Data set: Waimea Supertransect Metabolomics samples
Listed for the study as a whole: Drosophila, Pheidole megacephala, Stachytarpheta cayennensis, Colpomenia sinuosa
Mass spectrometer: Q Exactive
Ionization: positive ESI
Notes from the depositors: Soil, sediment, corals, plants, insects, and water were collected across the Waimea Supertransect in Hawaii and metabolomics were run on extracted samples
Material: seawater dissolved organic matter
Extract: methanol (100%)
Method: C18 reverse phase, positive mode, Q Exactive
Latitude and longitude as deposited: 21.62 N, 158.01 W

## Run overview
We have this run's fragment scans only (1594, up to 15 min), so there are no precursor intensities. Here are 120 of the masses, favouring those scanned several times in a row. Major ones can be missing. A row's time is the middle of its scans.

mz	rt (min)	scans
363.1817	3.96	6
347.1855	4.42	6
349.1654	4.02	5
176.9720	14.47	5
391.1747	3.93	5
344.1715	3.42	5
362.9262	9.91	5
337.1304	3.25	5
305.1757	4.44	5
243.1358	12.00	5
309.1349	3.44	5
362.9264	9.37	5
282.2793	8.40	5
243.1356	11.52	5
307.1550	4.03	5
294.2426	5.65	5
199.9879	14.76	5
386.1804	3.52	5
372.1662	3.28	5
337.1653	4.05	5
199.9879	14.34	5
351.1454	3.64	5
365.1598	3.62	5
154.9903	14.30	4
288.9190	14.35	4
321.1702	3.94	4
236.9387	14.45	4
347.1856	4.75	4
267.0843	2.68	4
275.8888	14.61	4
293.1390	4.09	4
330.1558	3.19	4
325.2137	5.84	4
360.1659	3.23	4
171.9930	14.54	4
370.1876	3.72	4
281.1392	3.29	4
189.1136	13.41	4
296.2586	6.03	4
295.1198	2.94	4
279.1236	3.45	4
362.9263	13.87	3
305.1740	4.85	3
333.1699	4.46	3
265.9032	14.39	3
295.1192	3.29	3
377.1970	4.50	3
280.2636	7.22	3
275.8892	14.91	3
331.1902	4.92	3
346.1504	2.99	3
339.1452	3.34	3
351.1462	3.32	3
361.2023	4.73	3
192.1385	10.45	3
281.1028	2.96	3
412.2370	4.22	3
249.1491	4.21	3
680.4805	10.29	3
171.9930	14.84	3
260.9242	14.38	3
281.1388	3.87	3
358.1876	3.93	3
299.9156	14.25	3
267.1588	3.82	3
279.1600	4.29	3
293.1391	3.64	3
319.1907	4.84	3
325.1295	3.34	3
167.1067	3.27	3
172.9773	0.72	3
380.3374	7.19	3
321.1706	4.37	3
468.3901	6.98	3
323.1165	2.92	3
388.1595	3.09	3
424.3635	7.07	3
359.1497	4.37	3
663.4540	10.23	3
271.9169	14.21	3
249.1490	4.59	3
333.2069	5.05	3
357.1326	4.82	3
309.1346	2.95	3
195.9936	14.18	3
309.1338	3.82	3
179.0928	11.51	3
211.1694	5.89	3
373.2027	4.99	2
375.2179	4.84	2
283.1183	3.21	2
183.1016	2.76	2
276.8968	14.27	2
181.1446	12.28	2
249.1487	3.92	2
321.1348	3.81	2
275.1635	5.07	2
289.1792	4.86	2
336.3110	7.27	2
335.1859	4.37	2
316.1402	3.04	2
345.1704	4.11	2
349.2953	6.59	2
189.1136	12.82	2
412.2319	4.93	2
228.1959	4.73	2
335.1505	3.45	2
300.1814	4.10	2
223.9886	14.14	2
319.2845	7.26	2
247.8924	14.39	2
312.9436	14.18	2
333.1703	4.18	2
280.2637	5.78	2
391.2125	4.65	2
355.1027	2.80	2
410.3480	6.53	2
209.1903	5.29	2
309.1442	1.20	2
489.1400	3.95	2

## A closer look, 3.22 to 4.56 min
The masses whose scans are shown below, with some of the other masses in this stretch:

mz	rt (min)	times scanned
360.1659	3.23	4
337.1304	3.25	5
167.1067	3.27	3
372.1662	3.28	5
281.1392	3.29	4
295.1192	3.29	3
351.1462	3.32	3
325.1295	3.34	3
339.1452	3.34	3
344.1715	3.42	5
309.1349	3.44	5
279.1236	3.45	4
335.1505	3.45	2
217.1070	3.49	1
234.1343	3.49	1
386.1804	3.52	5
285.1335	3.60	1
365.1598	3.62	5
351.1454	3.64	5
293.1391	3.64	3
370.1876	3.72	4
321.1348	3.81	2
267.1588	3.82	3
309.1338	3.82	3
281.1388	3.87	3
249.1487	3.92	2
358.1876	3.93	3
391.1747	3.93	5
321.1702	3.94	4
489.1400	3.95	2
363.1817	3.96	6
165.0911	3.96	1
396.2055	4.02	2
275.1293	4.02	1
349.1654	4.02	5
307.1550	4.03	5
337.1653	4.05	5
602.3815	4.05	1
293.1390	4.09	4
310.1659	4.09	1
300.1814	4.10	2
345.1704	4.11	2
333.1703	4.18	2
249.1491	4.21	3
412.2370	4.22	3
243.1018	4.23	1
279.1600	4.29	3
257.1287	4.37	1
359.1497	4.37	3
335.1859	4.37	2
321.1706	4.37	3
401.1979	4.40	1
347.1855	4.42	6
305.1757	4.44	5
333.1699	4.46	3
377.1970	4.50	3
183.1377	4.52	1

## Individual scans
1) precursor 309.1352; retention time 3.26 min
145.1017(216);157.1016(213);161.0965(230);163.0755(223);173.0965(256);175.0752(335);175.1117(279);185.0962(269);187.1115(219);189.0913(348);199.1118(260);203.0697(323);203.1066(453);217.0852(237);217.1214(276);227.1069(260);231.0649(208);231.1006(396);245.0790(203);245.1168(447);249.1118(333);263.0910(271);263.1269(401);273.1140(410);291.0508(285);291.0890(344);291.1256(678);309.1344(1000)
Neutral losses: H2O to 291.1256, 2 H2O to 273.1140. Fragment formulas: 273.1140 C16H17O4+, 245.1168 C15H17O3+, 203.1066 C13H15O2+. C16H21O6+; most likely C16H20O6 as [M+H]+. No structure assigned. (p = 0.78)

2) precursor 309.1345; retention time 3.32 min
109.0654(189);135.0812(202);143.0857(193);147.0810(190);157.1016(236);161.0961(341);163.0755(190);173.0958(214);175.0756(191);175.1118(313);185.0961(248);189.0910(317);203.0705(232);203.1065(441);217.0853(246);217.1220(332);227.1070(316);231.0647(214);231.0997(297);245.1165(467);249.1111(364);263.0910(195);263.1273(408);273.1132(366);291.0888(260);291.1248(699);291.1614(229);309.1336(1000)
Neutral losses: H2O to 291.1248, 2 H2O to 273.1132, C6H10O5 to 147.0810. Peaks explained: 291.1248 C16H19O5+, 273.1132 C16H17O4+, 263.1273 C15H19O4+, 217.1220 C14H17O2+, 203.1065 C13H15O2+, 161.0961 C11H13O+. C16H21O6+; most likely C16H20O6 as [M+H]+. No structure assigned. (p = 0.77)

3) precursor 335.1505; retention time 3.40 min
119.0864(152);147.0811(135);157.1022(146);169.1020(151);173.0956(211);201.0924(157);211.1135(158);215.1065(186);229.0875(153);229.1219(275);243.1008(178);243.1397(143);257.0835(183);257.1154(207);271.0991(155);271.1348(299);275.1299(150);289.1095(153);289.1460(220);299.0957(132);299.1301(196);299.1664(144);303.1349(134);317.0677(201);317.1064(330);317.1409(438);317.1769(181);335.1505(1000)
Assigned ions: 317.1409 C18H21O5+, 271.1348 C17H19O3+, 229.1219 C15H17O2+. The ion is C18H23O6+. (p = 1.00)

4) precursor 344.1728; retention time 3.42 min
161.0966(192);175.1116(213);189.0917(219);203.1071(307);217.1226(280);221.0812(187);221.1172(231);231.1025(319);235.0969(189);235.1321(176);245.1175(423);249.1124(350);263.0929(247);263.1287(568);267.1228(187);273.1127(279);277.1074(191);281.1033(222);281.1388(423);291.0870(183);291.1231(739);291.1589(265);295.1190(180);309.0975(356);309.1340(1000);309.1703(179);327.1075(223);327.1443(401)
Fragments: 309.1340 C16H21O6+, 291.1231 C16H19O5+. C16H26NO7+; most likely C16H22O7 as [M+NH4]+. No structure assigned. (p = 0.99)

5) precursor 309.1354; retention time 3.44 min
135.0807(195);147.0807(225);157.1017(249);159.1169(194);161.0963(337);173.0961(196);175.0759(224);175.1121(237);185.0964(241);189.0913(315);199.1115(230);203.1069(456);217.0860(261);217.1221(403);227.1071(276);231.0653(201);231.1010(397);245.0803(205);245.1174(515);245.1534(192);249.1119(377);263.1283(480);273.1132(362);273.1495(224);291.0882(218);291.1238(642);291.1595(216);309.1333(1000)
Elutes with scan 4, and the two masses fit one molecule, C16H22O7, as [M+NH4]+ there and [M+H-H2O]+ here. So this ion is probably C16H21O6+.

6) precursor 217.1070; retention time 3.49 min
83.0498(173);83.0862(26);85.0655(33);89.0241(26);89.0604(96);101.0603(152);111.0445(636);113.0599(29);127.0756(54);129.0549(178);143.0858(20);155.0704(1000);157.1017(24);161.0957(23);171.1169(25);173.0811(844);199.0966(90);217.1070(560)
Peaks explained: 173.0811 C8H13O4+, 155.0704 C8H11O3+. The ion is C10H17O5+. (p = 0.99)

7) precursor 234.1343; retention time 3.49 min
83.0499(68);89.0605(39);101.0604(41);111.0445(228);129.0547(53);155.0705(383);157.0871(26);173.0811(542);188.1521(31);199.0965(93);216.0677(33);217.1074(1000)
Peaks explained: 217.1074 C10H17O5+, 199.0965 C10H15O4+, 173.0811 C8H13O4+, 155.0705 C8H11O3+, 111.0445 C6H7O2+, 83.0499 C5H7O+. The ion is C10H20NO5+. (p = 1.00)

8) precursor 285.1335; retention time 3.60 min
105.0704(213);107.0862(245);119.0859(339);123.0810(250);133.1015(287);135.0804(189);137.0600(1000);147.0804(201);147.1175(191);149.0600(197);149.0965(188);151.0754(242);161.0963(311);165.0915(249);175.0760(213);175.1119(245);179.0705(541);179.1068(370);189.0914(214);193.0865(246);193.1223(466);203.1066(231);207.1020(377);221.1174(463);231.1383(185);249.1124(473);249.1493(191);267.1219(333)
Fragment formulas: 249.1124 C14H17O4+, 179.0705 C10H11O3+, 137.0600 C8H9O2+. C14H21O6+; most likely C14H20O6 as [M+H]+. No structure assigned. (p = 0.84).
Chance of each structure for C14H20O6 [M+H]+: CC1CC(O)C23OC4(O)CC12CC(=O)OOC3(C)C4C (5%) | CC1C(=O)OC2OC3(C)CCC4C(O)CCC1C24OO3 (4%) | CC1(C)C(=O)C2(C)CC3(O)OC(OC31)C2(C)CC(=O)O (3%) | none of these (88%)

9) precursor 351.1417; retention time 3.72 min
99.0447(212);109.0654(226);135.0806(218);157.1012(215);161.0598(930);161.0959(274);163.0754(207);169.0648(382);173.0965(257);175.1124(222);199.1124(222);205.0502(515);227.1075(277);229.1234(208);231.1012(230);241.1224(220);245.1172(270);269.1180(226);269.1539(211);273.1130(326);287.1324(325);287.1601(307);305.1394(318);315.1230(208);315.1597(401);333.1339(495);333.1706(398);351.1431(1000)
The ion is C16H24NaO7+. This ion alone may not settle the call. (p = 0.98)

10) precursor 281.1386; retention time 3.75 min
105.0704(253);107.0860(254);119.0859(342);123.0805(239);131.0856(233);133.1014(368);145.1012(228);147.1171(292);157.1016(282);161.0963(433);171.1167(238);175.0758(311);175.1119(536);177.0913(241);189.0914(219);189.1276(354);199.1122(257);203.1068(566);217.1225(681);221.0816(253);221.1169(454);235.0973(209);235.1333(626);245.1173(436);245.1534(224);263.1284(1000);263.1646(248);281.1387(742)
Peaks explained: 263.1284 C15H19O4+, 235.1333 C14H19O3+, 217.1225 C14H17O2+. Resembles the [M+H-H2O]+ spectrum of artemisinin (CC1CCC2C(C)C(=O)OC3OC4(C)CCC1C32OO4, m/z 265.1434); the precursor differs by +O. Ion formula C15H21O5+. The formula is firmer than the structure.

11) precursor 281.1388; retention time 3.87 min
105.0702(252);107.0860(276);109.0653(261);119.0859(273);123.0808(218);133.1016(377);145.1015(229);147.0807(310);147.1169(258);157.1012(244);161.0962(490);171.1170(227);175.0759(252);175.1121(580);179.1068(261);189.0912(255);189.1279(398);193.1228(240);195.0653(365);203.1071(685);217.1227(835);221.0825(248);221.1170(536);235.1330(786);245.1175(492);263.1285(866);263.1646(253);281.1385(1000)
Level 3: related to the [M+H-H2O]+ ion of artemisinin, CC1CCC2C(C)C(=O)OC3OC4(C)CCC1C32OO4, with +O (+15.9949 Da). Ion formula C15H21O5+. The link is tentative.

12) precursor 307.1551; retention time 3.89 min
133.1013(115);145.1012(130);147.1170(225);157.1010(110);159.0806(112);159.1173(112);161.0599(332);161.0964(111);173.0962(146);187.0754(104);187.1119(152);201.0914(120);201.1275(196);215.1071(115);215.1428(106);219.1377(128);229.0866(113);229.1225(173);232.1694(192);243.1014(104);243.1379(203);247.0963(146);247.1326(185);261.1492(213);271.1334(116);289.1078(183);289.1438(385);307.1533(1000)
Assigned ions: 289.1438 C17H21O4+, 161.0599 C10H9O2+. The ion is C17H23O5+. (p = 1.00)

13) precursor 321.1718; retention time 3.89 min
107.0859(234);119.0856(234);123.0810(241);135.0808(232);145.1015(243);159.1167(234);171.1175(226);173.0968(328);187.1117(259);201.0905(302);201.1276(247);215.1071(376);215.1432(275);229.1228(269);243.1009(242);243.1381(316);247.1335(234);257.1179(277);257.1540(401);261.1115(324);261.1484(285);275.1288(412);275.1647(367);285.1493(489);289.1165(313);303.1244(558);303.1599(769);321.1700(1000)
Fragment formulas: 303.1599 C18H23O4+, 285.1493 C18H21O3+, 275.1647 C17H23O3+, 275.1288 C16H19O4+, 257.1540 C17H21O2+, 215.1071 C14H15O2+. The ion is C18H25O5+. (p = 1.00)

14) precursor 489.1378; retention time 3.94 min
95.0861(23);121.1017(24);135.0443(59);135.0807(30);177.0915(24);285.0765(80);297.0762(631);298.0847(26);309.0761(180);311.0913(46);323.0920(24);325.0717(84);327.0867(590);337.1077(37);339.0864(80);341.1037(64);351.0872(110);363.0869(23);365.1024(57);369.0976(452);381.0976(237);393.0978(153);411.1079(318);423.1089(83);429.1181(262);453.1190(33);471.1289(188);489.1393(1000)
Assigned product ions: 429.1181 C22H21O9+, 411.1079 C22H19O8+, 381.0976 C21H17O7+, 369.0976 C20H17O7+, 327.0867 C18H15O6+, 297.0762 C17H13O5+. C24H25O11+; most likely C24H24O11 as [M+H]+. No structure assigned. (p = 0.98). Class: Flavonoids.
Chance of each structure for C24H24O11 [M+H]+: COc1ccc(-c2cc(=O)c3c(O)cc(O)c(C4OC(CO)C(O)C(O)C4OC(C)=O)c3o2)cc1 (in silico) (15%) | none of these (85%)

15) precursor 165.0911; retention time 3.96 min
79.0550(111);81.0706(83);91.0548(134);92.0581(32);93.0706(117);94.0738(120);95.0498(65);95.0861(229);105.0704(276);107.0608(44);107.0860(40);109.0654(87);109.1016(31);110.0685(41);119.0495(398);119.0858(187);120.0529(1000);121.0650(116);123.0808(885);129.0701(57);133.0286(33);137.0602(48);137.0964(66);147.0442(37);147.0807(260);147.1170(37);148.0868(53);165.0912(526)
Neutral losses: H2O to 147.0807, C2H2O to 123.0808, C2H6O to 119.0495, C2H4O2 to 105.0704. Peaks explained: 147.0807 C10H11O+, 123.0808 C8H11O+, 119.0858 C9H11+, 119.0495 C8H7O+, 105.0704 C8H9+, 95.0861 C7H11+. C10H13O2+; most likely C10H12O2 as [M+H]+. No structure assigned. (p = 0.85)

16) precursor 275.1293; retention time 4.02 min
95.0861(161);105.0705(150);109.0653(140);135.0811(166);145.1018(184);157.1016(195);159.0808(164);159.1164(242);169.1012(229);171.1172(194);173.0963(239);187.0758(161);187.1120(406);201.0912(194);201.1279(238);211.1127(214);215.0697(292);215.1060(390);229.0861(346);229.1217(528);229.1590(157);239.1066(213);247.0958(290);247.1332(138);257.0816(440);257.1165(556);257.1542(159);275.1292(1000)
Neutral losses: CH2O2 + H2O to 211.1127. Fragments: 229.0861 C14H13O3+, 201.1279 C14H17O+, 187.1120 C13H15O+, 173.0963 C12H13O+, 169.1012 C13H13+, 159.1164 C12H15+. The ion is C16H19O4+. (p = 1.00)

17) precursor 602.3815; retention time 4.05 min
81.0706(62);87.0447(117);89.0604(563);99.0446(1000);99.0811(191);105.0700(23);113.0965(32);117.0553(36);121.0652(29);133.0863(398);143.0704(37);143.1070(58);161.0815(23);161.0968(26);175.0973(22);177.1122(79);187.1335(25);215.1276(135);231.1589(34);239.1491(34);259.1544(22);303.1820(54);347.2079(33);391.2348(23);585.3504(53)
Fragments with one fitting formula: 99.0811 C6H11O+, 99.0446 C5H7O2+, 89.0604 C4H9O2+, 87.0447 C4H7O2+, 81.0706 C6H9+. Possible markers: 89.0604 (polyethylene glycol unit). Ranked ion formulas (unconfirmed): C31H57NO8P+ 0.41. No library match.

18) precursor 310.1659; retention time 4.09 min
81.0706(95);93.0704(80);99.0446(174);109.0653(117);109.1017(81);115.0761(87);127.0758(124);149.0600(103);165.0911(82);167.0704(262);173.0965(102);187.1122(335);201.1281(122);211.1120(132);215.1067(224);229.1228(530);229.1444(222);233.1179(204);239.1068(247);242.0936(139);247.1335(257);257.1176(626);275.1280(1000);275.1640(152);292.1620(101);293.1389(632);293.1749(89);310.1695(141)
Assigned ions: 293.1389 C16H21O5+, 275.1280 C16H19O4+, 257.1176 C16H17O3+, 229.1228 C15H17O2+, 187.1122 C13H15O+, 167.0704 C9H11O3+. C16H24NO5+; most likely C16H20O5 as [M+NH4]+. No structure assigned. (p = 0.95)

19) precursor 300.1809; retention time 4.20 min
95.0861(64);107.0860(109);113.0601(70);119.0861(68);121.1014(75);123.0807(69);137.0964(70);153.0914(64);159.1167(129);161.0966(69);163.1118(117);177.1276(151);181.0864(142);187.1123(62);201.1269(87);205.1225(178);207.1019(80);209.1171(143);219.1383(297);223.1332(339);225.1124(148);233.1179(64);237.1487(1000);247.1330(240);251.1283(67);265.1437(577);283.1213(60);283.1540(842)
Assigned product ions: 283.1540 C15H23O5+, 265.1437 C15H21O4+, 237.1487 C14H21O3+. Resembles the [M+NH4]+ spectrum of 3-[4-methyl-1-(2-methylpropanoyl)-3-oxocyclohexyl]butanoic acid (CC(C)C(=O)C1(C(C)CC(=O)O)CCC(C)C(=O)C1, m/z 286.2013); the precursor differs by +O -H2. So [M+NH4]+ of C15H22O5. The link is tentative.

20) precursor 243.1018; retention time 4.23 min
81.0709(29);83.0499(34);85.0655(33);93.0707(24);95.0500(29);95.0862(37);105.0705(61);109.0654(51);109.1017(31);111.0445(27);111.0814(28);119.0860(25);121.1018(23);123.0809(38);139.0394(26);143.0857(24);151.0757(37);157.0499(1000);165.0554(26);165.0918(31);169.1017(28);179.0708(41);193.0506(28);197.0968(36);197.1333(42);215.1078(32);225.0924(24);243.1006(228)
Best ion formula, uncertain: C15H15O3+. Much of the strong signal is not assigned to this ion.

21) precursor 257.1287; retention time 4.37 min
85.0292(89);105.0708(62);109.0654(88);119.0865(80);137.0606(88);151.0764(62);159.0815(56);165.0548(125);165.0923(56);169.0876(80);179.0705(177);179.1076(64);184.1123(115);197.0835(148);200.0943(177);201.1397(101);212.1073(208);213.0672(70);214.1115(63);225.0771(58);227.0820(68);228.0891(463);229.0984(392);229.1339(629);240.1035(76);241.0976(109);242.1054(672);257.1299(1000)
Fragments: 229.1339 C14H17N2O+, 229.0984 C13H13N2O2+, 212.1073 C14H14NO+. The ion is C15H17N2O2+. (p = 1.00)

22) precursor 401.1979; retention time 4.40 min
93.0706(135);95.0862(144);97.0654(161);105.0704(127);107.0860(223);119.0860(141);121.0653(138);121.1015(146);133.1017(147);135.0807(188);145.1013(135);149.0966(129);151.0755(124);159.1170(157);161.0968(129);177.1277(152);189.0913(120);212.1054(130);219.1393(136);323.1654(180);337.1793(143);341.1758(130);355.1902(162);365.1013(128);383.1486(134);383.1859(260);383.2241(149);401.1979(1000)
Best ion formula, uncertain: C23H29O6+. This ion alone may not settle the call. (p = 0.71)

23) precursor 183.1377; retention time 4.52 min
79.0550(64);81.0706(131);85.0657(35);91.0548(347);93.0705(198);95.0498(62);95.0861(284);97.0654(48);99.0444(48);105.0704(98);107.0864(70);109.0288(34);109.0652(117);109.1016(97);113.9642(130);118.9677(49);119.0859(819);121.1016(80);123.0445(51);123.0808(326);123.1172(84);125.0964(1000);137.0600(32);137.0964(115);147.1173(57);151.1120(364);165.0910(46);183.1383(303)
Fragment formulas: 151.1120 C10H15O+, 125.0964 C8H13O+, 119.0859 C9H11+, 91.0548 C7H7+. The ion is C11H19O2+. (p = 1.00)

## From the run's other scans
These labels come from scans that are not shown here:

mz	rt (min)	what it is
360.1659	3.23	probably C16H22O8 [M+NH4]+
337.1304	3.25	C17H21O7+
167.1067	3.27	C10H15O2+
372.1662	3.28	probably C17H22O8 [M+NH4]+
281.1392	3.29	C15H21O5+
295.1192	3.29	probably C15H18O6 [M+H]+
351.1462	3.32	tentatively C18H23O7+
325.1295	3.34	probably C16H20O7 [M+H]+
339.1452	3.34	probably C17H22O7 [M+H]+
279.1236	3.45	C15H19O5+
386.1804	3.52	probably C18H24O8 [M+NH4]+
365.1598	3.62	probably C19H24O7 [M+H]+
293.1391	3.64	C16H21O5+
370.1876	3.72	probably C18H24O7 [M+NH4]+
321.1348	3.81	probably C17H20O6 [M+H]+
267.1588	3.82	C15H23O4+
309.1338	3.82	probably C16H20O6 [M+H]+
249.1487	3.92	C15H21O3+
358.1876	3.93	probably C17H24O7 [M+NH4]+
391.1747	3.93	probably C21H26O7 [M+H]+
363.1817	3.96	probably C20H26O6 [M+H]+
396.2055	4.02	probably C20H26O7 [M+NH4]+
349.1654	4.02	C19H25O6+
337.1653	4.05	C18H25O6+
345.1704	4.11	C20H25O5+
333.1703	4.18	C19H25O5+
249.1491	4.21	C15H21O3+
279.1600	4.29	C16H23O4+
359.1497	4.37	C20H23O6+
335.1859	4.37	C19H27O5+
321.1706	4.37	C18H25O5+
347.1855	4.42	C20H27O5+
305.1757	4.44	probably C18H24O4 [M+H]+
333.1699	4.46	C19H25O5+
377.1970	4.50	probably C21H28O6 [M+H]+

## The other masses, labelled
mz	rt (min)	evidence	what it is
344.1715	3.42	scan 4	probably C16H22O7 [M+NH4]+
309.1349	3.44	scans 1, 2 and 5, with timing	probably [M+H-H2O]+ of the molecule that gives 344.1715 (C16H22O7)
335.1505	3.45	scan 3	C18H23O6+
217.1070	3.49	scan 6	C10H17O5+
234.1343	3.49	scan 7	C10H20NO5+
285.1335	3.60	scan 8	probably C14H20O6 [M+H]+
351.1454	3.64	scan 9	probably C16H24NaO7+
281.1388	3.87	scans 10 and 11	C15H21O5+
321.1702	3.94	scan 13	C18H25O5+
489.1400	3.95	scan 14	probably C24H24O11 [M+H]+
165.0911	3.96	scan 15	probably C10H12O2 [M+H]+
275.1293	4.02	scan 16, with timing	probably [M+H-H2O]+ of the molecule that gives 310.1659 (C16H20O5)
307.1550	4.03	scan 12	C17H23O5+
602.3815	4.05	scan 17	unknown
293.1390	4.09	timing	probably [M+H]+ of the molecule that gives 310.1659 (C16H20O5)
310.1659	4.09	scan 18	probably C16H20O5 [M+NH4]+
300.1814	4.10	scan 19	probably C15H22O5 [M+NH4]+
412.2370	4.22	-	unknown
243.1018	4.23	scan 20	tentatively C15H15O3+ (the spectrum may be mixed)
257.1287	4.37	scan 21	C15H17N2O2+
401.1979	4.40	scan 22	tentatively C23H29O6+
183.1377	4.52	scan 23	C11H19O2+

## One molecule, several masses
- At 3.42 min, 2 masses probably come from one molecule, C16H22O7: 344.1715 [M+NH4]+ and 309.1349 [M+H-H2O]+.
- At 4.09 min, 3 masses probably come from one molecule, C16H20O5: 310.1659 [M+NH4]+, 293.1390 [M+H]+ and 275.1293 [M+H-H2O]+.